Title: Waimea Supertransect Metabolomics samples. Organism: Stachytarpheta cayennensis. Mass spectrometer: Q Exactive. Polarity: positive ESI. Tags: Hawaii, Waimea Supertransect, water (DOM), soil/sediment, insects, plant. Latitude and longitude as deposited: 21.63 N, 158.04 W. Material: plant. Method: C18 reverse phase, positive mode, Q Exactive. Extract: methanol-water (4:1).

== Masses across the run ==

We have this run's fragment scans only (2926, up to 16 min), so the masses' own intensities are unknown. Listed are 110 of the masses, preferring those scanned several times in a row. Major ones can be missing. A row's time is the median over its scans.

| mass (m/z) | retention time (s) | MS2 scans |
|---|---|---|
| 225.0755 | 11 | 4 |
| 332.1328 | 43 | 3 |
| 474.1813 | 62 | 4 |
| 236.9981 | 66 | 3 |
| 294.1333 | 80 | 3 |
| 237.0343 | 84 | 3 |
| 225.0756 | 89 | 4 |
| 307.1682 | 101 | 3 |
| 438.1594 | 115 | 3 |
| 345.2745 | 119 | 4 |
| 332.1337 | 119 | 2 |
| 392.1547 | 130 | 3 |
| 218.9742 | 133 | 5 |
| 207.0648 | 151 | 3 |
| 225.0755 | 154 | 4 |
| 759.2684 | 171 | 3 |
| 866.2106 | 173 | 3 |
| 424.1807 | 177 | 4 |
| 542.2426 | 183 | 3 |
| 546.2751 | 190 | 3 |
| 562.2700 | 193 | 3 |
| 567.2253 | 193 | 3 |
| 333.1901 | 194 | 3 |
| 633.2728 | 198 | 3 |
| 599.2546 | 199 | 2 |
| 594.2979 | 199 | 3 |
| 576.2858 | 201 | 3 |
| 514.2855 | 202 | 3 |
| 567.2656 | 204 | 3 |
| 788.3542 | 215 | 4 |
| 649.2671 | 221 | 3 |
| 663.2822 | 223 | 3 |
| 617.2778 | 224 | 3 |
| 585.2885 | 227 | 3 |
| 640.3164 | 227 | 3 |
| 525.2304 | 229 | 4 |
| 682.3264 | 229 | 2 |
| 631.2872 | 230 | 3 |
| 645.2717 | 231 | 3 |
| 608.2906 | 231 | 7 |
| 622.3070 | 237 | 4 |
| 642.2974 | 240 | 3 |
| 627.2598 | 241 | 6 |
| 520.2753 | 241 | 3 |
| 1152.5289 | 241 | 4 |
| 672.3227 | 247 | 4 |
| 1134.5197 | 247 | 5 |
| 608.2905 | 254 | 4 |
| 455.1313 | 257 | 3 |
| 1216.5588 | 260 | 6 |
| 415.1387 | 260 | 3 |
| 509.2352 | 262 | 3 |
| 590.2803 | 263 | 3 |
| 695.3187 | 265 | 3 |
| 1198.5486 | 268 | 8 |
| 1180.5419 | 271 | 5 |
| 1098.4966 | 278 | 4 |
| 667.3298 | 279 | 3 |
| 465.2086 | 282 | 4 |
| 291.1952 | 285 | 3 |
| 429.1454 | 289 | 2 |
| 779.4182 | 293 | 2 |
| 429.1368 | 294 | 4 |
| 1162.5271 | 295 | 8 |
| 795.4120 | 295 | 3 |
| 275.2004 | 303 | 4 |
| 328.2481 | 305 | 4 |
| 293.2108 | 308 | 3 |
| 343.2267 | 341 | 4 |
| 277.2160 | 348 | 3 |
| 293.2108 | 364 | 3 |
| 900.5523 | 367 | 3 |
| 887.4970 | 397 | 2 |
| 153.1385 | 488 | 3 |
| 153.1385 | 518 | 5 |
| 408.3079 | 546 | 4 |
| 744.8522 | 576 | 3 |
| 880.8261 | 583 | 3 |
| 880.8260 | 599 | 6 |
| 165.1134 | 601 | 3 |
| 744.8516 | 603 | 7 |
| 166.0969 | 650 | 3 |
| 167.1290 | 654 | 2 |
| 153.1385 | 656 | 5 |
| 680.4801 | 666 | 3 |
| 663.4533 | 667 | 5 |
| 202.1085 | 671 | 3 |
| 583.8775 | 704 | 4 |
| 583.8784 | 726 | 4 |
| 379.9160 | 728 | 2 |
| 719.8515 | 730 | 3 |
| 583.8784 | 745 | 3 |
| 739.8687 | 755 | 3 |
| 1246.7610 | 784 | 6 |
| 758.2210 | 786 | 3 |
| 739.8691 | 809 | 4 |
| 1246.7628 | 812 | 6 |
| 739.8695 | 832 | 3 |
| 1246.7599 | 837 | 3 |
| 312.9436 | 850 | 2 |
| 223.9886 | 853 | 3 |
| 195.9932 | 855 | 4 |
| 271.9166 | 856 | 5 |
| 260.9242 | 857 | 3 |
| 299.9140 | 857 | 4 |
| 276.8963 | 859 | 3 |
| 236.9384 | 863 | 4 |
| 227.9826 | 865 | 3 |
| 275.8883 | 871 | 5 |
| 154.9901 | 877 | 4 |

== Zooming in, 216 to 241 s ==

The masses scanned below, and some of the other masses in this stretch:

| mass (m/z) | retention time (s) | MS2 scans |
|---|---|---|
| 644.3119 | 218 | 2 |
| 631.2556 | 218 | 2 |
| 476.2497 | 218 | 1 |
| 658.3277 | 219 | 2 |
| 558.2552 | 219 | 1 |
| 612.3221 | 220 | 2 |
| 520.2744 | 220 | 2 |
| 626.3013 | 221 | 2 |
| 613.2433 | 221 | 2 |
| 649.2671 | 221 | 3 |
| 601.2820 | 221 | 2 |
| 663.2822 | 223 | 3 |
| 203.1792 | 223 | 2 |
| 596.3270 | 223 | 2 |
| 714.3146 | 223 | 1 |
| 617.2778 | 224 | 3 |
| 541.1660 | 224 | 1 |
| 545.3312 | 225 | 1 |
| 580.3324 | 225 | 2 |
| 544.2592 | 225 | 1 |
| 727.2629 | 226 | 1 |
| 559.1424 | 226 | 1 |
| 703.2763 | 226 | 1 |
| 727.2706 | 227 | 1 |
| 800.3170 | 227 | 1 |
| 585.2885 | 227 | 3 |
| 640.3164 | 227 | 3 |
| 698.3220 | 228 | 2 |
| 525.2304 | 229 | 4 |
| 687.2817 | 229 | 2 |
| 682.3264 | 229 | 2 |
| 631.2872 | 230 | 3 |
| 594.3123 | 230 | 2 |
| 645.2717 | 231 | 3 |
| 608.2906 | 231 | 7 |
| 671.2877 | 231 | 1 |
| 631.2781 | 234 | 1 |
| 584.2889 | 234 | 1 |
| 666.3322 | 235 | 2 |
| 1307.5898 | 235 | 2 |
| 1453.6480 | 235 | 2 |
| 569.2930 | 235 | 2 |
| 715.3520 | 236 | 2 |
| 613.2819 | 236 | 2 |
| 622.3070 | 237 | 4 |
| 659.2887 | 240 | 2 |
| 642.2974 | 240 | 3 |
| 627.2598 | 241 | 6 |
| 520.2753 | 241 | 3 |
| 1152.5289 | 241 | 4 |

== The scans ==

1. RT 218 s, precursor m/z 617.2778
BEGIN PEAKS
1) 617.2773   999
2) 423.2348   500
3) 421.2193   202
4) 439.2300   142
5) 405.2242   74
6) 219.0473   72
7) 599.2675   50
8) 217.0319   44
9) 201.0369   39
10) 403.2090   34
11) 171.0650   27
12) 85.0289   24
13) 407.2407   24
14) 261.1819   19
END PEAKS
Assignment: C27H46NaO14+; most likely C27H46O14 as [M+Na]+. No structure assigned. Estimated probability 0.98.
Fragment ions: 617.2773: precursor | 599.2675: C27H44NaO13+ (loss of H2O) | 439.2300: C21H36NaO8+ | 423.2348: C21H36NaO7+ | 421.2193: C21H34NaO7+ | 407.2407: C21H36NaO6+ | 405.2242: C21H34NaO6+ | 403.2090: C21H32NaO6+ | 219.0473: C6H12NaO7+ | 217.0319: C6H10NaO7+ | 201.0369: C6H10NaO6+ | 171.0650: C8H11O4+ | 85.0289: C4H5O2+

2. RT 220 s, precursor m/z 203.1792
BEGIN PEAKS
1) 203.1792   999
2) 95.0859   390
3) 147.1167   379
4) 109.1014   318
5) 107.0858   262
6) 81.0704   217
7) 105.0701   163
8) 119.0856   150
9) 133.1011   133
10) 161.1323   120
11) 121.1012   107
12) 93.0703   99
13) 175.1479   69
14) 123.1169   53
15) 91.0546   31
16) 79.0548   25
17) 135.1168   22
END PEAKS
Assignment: The ion is C15H23+. Estimated probability 1.00.
Fragment ions: 203.1792: precursor | 175.1479: C13H19+ (loss of C2H4) | 161.1323: C12H17+ (loss of C3H6) | 147.1167: C11H15+ (loss of C4H8) | 135.1168: C10H15+ (loss of C5H8) | 133.1011: C10H13+ (loss of C5H10) | 123.1169: C9H15+ (loss of C6H8) | 121.1012: C9H13+ (loss of C6H10) | 119.0856: C9H11+ (loss of C6H12) | 109.1014: C8H13+ (loss of C7H10) | 107.0858: C8H11+ (loss of C7H12) | 105.0701: C8H9+ (loss of C7H14) | 95.0859: C7H11+ | 93.0703: C7H9+ | 91.0546: C7H7+ | 81.0704: C6H9+ | 79.0548: C6H7+

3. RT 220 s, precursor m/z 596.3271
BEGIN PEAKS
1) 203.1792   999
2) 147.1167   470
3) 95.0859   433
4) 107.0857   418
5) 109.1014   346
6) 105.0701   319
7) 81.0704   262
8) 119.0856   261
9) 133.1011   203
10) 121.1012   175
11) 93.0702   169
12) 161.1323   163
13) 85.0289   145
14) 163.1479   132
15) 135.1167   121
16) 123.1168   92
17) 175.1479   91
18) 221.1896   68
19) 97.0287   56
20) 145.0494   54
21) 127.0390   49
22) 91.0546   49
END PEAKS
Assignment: C27H50NO13+; most likely C27H46O13 as [M+NH4]+. No structure assigned. Estimated probability 0.98.
Fragment ions: 221.1896: C15H25O+ | 203.1792: C15H23+ | 175.1479: C13H19+ | 163.1479: C12H19+ | 161.1323: C12H17+ | 147.1167: C11H15+ | 145.0494: C6H9O4+ | 135.1167: C10H15+ | 133.1011: C10H13+ | 127.0390: C6H7O3+ | 123.1168: C9H15+ | 121.1012: C9H13+ | 119.0856: C9H11+ | 109.1014: C8H13+ | 107.0857: C8H11+ | 105.0701: C8H9+ | 97.0287: C5H5O2+ | 95.0859: C7H11+ | 93.0702: C7H9+ | 91.0546: C7H7+ | 85.0289: C4H5O2+ | 81.0704: C6H9+

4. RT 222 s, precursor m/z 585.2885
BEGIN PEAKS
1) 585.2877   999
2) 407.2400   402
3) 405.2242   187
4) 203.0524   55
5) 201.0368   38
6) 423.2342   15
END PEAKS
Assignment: C27H46NaO12+; most likely C27H46O12 as [M+Na]+. No structure assigned. Estimated probability 0.99.
Fragment ions: 585.2877: precursor | 407.2400: C21H36NaO6+ | 405.2242: C21H34NaO6+ | 203.0524: C6H12NaO6+ | 201.0368: C6H10NaO6+

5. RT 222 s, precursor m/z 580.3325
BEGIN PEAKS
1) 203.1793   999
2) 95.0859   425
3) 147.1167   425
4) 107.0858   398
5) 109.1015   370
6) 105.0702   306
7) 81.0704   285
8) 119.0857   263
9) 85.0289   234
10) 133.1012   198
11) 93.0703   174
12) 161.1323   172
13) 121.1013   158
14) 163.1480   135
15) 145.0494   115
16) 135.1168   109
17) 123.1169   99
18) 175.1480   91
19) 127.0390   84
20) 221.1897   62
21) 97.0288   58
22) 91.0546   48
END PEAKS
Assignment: Comes out with scan 4, and together they fit one molecule, C27H46O12, as [M+Na]+ there and [M+NH4]+ here. So this ion is probably C27H50NO12+.
Fragment ions: 221.1897: C15H25O+ | 203.1793: C15H23+ | 175.1480: C13H19+ | 163.1480: C12H19+ | 161.1323: C12H17+ | 147.1167: C11H15+ | 145.0494: C6H9O4+ | 135.1168: C10H15+ | 133.1012: C10H13+ | 127.0390: C6H7O3+ | 123.1169: C9H15+ | 121.1013: C9H13+ | 119.0857: C9H11+ | 109.1015: C8H13+ | 107.0858: C8H11+ | 105.0702: C8H9+ | 97.0288: C5H5O2+ | 95.0859: C7H11+ | 93.0703: C7H9+ | 91.0546: C7H7+ | 85.0289: C4H5O2+ | 81.0704: C6H9+

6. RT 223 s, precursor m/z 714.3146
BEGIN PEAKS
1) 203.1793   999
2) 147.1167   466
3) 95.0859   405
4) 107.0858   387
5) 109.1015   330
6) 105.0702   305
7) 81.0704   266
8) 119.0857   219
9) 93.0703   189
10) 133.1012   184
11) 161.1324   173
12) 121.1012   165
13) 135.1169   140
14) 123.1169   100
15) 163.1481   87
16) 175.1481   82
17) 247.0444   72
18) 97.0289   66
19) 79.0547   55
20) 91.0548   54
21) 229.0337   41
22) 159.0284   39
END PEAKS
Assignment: Ranked ion formulas (unconfirmed): C30H52NO18+ 0.44. Small ions: 163.1481 C12H19+, 161.1324 C12H17+, 147.1167 C11H15+, 135.1169 C10H15+, 133.1012 C10H13+, 123.1169 C9H15+, 121.1012 C9H13+, 119.0857 C9H11+, 109.1015 C8H13+, 107.0858 C8H11+, 105.0702 C8H9+, 97.0289 C5H5O2+, 95.0859 C7H11+, 93.0703 C7H9+, 91.0548 C7H7+, 81.0704 C6H9+, 79.0547 C6H7+.

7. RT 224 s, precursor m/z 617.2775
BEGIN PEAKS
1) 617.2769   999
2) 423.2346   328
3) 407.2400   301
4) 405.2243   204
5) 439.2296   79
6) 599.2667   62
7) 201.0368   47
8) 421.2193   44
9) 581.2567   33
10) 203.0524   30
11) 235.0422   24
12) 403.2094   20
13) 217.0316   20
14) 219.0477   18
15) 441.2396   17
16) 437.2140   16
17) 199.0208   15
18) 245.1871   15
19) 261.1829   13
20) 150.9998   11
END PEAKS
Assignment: C27H46NaO14+; most likely C27H46O14 as [M+Na]+. No structure assigned. Estimated probability 0.98.
Fragment ions: 617.2769: precursor | 599.2667: C27H44NaO13+ (loss of H2O) | 439.2296: C21H36NaO8+ | 437.2140: C21H34NaO8+ | 423.2346: C21H36NaO7+ | 421.2193: C21H34NaO7+ | 407.2400: C21H36NaO6+ | 405.2243: C21H34NaO6+ | 403.2094: C21H32NaO6+ | 245.1871: C15H26NaO+ | 235.0422: C6H12NaO8+ | 219.0477: C6H12NaO7+ | 217.0316: C6H10NaO7+ | 203.0524: C6H12NaO6+ | 201.0368: C6H10NaO6+ | 199.0208: C6H8NaO6+

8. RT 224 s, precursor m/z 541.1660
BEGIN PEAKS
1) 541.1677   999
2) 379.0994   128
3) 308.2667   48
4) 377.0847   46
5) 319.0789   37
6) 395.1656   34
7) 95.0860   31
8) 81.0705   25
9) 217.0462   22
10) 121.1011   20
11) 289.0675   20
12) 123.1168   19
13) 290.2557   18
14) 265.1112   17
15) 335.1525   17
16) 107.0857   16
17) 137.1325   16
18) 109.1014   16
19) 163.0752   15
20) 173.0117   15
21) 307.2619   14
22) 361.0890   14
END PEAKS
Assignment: Best ion formula, uncertain: C26H30NaO11+. A better scan would help confirm this. Estimated probability 0.78.
Fragment ions: 541.1677: precursor | 379.0994: C16H20NaO9+ | 377.0847: C16H18NaO9+ | 361.0890: C16H18NaO8+ | 319.0789: C14H16NaO7+ | 163.0752: C10H11O2+ | 137.1325: C10H17+ | 123.1168: C9H15+ | 121.1011: C9H13+ | 109.1014: C8H13+ | 107.0857: C8H11+ | 95.0860: C7H11+ | 81.0705: C6H9+

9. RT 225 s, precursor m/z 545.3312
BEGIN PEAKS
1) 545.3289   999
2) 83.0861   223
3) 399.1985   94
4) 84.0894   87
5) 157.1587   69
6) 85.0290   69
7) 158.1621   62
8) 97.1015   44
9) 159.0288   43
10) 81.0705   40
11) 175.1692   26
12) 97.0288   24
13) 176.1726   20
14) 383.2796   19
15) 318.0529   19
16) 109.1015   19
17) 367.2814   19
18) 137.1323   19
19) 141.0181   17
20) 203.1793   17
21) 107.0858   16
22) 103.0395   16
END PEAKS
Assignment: Small ions: 157.1587 C10H21O+, 137.1323 C10H17+, 109.1015 C8H13+, 107.0858 C8H11+, 103.0395 C4H7O3+, 97.1015 C7H13+, 97.0288 C5H5O2+, 85.0290 C4H5O2+, 83.0861 C6H11+, 81.0705 C6H9+.

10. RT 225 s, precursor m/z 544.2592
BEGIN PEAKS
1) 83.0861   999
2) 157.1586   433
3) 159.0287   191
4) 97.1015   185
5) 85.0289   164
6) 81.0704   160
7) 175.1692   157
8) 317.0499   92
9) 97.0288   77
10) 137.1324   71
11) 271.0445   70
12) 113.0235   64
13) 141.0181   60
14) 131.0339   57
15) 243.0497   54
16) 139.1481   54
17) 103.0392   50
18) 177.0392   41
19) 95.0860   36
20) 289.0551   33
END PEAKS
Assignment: Best ion formula, uncertain: C22H42NO14+. Another ion of the same compound would help confirm this. Estimated probability 0.53.
Fragment ions: 271.0445: C11H11O8+ | 243.0497: C10H11O7+ | 177.0392: C6H9O6+ | 175.1692: C10H23O2+ | 159.0287: C6H7O5+ | 157.1586: C10H21O+ | 141.0181: C6H5O4+ | 139.1481: C10H19+ | 137.1324: C10H17+ | 131.0339: C5H7O4+ | 113.0235: C5H5O3+ | 103.0392: C4H7O3+ | 97.1015: C7H13+ | 97.0288: C5H5O2+ | 85.0289: C4H5O2+ | 83.0861: C6H11+ | 81.0704: C6H9+

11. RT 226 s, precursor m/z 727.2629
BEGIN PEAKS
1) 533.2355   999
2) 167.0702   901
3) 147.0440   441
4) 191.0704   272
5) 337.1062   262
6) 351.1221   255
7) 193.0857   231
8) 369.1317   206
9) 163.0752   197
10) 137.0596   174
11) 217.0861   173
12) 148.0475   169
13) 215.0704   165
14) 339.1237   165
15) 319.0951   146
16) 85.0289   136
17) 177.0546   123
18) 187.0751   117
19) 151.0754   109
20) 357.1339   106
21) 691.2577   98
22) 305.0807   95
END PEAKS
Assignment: The ion is C37H43O15+. Estimated probability 0.96.
Fragment ions: 357.1339: C20H21O6+ | 351.1221: C21H19O5+ | 339.1237: C20H19O5+ | 305.0807: C19H13O4+ | 217.0861: C13H13O3+ | 215.0704: C13H11O3+ | 193.0857: C11H13O3+ | 191.0704: C11H11O3+ | 187.0751: C12H11O2+ | 177.0546: C10H9O3+ | 167.0702: C9H11O3+ | 163.0752: C10H11O2+ | 151.0754: C9H11O2+ | 147.0440: C9H7O2+ | 137.0596: C8H9O2+ | 85.0289: C4H5O2+

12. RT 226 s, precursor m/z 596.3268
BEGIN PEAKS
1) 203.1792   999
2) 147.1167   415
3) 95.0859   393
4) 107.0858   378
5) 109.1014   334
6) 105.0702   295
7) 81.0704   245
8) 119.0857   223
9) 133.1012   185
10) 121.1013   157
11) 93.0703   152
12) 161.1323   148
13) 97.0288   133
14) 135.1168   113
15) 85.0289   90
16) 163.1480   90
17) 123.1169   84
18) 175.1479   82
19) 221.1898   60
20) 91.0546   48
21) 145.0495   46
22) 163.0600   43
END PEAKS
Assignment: C27H50NO13+; most likely C27H46O13 as [M+NH4]+. No structure assigned. Estimated probability 0.98.
Fragment ions: 221.1898: C15H25O+ | 203.1792: C15H23+ | 175.1479: C13H19+ | 163.1480: C12H19+ | 163.0600: C6H11O5+ | 161.1323: C12H17+ | 147.1167: C11H15+ | 145.0495: C6H9O4+ | 135.1168: C10H15+ | 133.1012: C10H13+ | 123.1169: C9H15+ | 121.1013: C9H13+ | 119.0857: C9H11+ | 109.1014: C8H13+ | 107.0858: C8H11+ | 105.0702: C8H9+ | 97.0288: C5H5O2+ | 95.0859: C7H11+ | 93.0703: C7H9+ | 91.0546: C7H7+ | 85.0289: C4H5O2+ | 81.0704: C6H9+

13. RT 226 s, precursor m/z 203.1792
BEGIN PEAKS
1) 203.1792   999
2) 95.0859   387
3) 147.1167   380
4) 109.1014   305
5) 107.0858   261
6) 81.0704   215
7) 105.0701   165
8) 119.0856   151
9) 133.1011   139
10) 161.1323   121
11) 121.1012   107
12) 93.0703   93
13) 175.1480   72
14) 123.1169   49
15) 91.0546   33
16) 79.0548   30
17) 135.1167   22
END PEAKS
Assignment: The ion is C15H23+. Estimated probability 1.00.
Fragment ions: 203.1792: precursor | 175.1480: C13H19+ (loss of C2H4) | 161.1323: C12H17+ (loss of C3H6) | 147.1167: C11H15+ (loss of C4H8) | 135.1167: C10H15+ (loss of C5H8) | 133.1011: C10H13+ (loss of C5H10) | 123.1169: C9H15+ (loss of C6H8) | 121.1012: C9H13+ (loss of C6H10) | 119.0856: C9H11+ (loss of C6H12) | 109.1014: C8H13+ (loss of C7H10) | 107.0858: C8H11+ (loss of C7H12) | 105.0701: C8H9+ (loss of C7H14) | 95.0859: C7H11+ | 93.0703: C7H9+ | 91.0546: C7H7+ | 81.0704: C6H9+ | 79.0548: C6H7+

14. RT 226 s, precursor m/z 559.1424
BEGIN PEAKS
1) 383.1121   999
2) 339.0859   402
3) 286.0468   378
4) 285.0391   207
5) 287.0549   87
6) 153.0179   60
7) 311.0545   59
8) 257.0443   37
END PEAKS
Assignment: The ion is C27H27O13+. Estimated probability 0.96.
Fragment ions: 383.1121: C21H19O7+ | 339.0859: C19H15O6+ | 311.0545: C17H11O6+ | 287.0549: C15H11O6+ | 286.0468: C15H10O6+• | 285.0391: C15H9O6+ | 153.0179: C7H5O4+

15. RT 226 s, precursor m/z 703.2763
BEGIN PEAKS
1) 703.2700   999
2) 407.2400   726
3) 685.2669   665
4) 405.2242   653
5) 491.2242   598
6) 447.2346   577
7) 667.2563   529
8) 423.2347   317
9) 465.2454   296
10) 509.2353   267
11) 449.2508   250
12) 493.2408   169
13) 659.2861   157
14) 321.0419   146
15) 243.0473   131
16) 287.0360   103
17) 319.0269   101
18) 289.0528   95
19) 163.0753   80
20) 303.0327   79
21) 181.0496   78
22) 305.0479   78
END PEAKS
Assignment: Precursor loses H2O to 685.2669, 2 H2O to 667.2563.

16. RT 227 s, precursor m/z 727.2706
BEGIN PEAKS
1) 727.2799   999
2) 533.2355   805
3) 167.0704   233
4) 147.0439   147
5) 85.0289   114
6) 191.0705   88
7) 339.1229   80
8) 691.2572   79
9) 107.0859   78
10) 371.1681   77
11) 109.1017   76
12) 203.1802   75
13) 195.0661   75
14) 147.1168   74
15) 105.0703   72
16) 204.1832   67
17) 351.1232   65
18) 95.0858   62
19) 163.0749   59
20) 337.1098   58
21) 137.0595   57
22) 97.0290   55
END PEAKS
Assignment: Ranked ion formulas (unconfirmed): C36H43N2O14+ 0.28. Small ions: 147.1168 C11H15+, 109.1017 C8H13+, 107.0859 C8H11+, 105.0703 C8H9+, 97.0290 C5H5O2+, 95.0858 C7H11+, 85.0289 C4H5O2+.

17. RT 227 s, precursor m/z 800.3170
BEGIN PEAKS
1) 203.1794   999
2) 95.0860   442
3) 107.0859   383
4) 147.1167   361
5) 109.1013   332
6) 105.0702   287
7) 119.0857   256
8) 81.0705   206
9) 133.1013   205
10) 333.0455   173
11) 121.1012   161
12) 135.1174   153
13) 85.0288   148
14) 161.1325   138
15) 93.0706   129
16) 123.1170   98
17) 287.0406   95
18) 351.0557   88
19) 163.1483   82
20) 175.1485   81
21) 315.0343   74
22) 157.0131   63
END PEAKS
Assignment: Small ions: 163.1483 C12H19+, 161.1325 C12H17+, 147.1167 C11H15+, 135.1174 C10H15+, 133.1013 C10H13+, 123.1170 C9H15+, 121.1012 C9H13+, 119.0857 C9H11+, 109.1013 C8H13+, 107.0859 C8H11+, 105.0702 C8H9+, 95.0860 C7H11+, 93.0706 C7H9+, 85.0288 C4H5O2+, 81.0705 C6H9+.

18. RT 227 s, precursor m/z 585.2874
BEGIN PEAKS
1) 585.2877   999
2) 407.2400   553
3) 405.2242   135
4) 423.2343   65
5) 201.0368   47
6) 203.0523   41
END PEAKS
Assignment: C27H46NaO12+; most likely C27H46O12 as [M+Na]+. No structure assigned. Estimated probability 0.99.
Fragment ions: 585.2877: precursor | 407.2400: C21H36NaO6+ | 405.2242: C21H34NaO6+ | 203.0523: C6H12NaO6+ | 201.0368: C6H10NaO6+

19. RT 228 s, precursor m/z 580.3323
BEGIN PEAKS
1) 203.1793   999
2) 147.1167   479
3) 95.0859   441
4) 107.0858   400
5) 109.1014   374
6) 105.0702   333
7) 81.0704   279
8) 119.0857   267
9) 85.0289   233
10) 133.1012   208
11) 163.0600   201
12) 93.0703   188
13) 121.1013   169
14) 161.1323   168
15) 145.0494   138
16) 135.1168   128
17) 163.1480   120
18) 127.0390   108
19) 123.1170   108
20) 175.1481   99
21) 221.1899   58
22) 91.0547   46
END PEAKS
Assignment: Appears at about the same time as scan 4, and together they fit one molecule, C27H46O12, as [M+Na]+ there and [M+NH4]+ here. That would make the ion C27H50NO12+.
Fragment ions: 221.1899: C15H25O+ | 203.1793: C15H23+ | 175.1481: C13H19+ | 163.1480: C12H19+ | 163.0600: C6H11O5+ | 161.1323: C12H17+ | 147.1167: C11H15+ | 145.0494: C6H9O4+ | 135.1168: C10H15+ | 133.1012: C10H13+ | 127.0390: C6H7O3+ | 123.1170: C9H15+ | 121.1013: C9H13+ | 119.0857: C9H11+ | 109.1014: C8H13+ | 107.0858: C8H11+ | 105.0702: C8H9+ | 95.0859: C7H11+ | 93.0703: C7H9+ | 91.0547: C7H7+ | 85.0289: C4H5O2+ | 81.0704: C6H9+

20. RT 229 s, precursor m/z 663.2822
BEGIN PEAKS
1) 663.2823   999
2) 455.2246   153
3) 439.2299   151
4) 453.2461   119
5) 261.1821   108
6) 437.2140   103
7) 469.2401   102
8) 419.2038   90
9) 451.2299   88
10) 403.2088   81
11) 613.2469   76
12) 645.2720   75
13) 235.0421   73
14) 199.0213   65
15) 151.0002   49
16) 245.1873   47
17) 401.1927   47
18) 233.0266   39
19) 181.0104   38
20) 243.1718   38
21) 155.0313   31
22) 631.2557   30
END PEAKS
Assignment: Best ion formula, uncertain: C28H48NaO16+. Another ion of the same compound would help confirm this. Estimated probability 0.71.
Fragment ions: 663.2823: precursor | 645.2720: C28H46NaO15+ (loss of H2O) | 469.2401: C22H38NaO9+ | 455.2246: C21H36NaO9+ | 453.2461: C22H38NaO8+ | 451.2299: C22H36NaO8+ | 439.2299: C21H36NaO8+ | 437.2140: C21H34NaO8+ | 419.2038: C21H32NaO7+ | 403.2088: C21H32NaO6+ | 261.1821: C15H26NaO2+ | 245.1873: C15H26NaO+ | 243.1718: C15H24NaO+ | 235.0421: C6H12NaO8+ | 233.0266: C6H10NaO8+ | 199.0213: C6H8NaO6+ | 181.0104: C6H6NaO5+ | 155.0313: C5H8NaO4+ | 151.0002: C5H4NaO4+

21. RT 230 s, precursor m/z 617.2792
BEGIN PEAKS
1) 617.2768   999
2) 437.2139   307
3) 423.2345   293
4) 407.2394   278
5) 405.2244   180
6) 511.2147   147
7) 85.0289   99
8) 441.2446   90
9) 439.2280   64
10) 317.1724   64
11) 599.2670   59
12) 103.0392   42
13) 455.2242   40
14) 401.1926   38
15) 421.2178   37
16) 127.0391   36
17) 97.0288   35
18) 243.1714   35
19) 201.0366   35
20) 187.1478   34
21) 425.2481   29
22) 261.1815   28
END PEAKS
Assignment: C27H46NaO14+; most likely C27H46O14 as [M+Na]+. No structure assigned. Estimated probability 0.90.
Fragment ions: 617.2768: precursor | 599.2670: C27H44NaO13+ (loss of H2O) | 511.2147: C23H36NaO11+ | 437.2139: C21H34NaO8+ | 405.2244: C21H34NaO6+ | 317.1724: C17H26NaO4+ | 243.1714: C15H24NaO+ | 201.0366: C6H10NaO6+ | 187.1478: C14H19+ | 127.0391: C6H7O3+ | 103.0392: C4H7O3+ | 97.0288: C5H5O2+ | 85.0289: C4H5O2+

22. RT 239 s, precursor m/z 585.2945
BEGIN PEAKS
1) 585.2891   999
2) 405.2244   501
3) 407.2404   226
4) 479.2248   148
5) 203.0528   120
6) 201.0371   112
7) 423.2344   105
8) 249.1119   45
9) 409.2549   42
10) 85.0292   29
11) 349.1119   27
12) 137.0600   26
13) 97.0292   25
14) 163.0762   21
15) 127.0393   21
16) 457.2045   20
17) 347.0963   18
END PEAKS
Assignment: Small ions: 137.0600 C8H9O2+, 97.0292 C5H5O2+.

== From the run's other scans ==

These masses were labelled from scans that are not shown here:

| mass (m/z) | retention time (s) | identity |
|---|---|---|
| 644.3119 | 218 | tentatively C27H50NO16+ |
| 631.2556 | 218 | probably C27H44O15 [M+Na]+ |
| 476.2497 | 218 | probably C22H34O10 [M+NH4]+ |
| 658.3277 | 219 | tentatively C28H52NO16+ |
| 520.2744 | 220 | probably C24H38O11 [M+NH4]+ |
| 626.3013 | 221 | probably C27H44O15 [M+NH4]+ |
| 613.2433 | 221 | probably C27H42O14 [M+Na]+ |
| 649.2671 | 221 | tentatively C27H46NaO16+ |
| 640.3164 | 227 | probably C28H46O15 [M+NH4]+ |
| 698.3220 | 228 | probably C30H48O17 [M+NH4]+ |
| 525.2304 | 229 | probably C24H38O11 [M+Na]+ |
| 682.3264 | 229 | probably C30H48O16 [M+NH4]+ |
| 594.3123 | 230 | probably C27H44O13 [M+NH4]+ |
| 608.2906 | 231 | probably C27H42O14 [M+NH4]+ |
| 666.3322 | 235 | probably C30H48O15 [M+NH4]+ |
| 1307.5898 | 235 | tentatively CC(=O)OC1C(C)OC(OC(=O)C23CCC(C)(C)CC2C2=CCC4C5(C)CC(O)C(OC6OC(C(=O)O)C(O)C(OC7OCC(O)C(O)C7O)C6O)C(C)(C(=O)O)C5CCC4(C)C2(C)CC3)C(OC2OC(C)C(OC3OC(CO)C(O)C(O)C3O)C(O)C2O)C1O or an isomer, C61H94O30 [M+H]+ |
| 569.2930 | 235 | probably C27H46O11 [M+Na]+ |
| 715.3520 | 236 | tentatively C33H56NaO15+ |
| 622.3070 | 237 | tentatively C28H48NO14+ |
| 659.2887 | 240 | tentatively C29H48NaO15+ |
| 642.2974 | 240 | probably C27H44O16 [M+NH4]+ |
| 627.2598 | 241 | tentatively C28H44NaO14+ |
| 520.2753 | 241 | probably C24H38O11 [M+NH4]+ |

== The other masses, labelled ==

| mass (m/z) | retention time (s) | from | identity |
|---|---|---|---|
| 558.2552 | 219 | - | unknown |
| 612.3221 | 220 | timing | probably [M+NH4]+ of the molecule that gives 617.2778 (C27H46O14) |
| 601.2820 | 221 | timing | probably [M+Na]+ of the molecule that gives 596.3270 (C27H46O13) |
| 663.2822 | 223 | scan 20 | tentatively C28H48NaO16+ |
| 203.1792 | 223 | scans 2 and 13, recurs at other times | C15H23+ (perhaps background, or a peak's tail) |
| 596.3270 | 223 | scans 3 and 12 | probably C27H46O13 [M+NH4]+ |
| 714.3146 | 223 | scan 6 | unknown |
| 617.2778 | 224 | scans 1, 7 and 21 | probably C27H46O14 [M+Na]+ |
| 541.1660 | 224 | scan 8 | tentatively C26H30NaO11+ |
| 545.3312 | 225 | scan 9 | unknown |
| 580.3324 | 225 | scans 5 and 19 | probably C27H46O12 [M+NH4]+ |
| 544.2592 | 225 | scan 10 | tentatively C22H42NO14+ |
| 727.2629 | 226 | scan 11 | C37H43O15+ |
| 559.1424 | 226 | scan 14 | C27H27O13+ |
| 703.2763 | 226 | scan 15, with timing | probably [M+Na]+ of the molecule that gives 698.3220 (C30H48O17) |
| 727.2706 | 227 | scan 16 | unknown |
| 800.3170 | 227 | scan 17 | unknown |
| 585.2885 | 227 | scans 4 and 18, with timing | probably [M+Na]+ of the molecule that gives 580.3324 (C27H46O12) |
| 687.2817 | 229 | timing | probably [M+Na]+ of the molecule that gives 682.3264 (C30H48O16) |
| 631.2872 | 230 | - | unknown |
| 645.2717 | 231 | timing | probably [M+Na]+ of the molecule that gives 640.3164 (C28H46O15) |
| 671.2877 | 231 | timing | probably [M+Na]+ of the molecule that gives 666.3322 (C30H48O15) |
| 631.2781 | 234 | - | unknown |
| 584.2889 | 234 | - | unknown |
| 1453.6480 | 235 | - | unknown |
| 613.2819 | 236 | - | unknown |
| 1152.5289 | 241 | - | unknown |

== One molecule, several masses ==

- At 223 s, 2 masses probably come from one molecule, C27H46O13: 596.3270 [M+NH4]+ and 601.2820 [M+Na]+.
- At 224 s, 2 masses probably come from one molecule, C27H46O14: 617.2778 [M+Na]+ and 612.3221 [M+NH4]+.
- At 225 s, 2 masses probably come from one molecule, C27H46O12: 580.3324 [M+NH4]+ and 585.2885 [M+Na]+.
- At 227 s, 2 masses probably come from one molecule, C28H46O15: 640.3164 [M+NH4]+ and 645.2717 [M+Na]+.
- At 228 s, 2 masses probably come from one molecule, C30H48O17: 698.3220 [M+NH4]+ and 703.2763 [M+Na]+.
- At 229 s, 2 masses probably come from one molecule, C30H48O16: 682.3264 [M+NH4]+ and 687.2817 [M+Na]+.
- At 235 s, 2 masses probably come from one molecule, C30H48O15: 666.3322 [M+NH4]+ and 671.2877 [M+Na]+.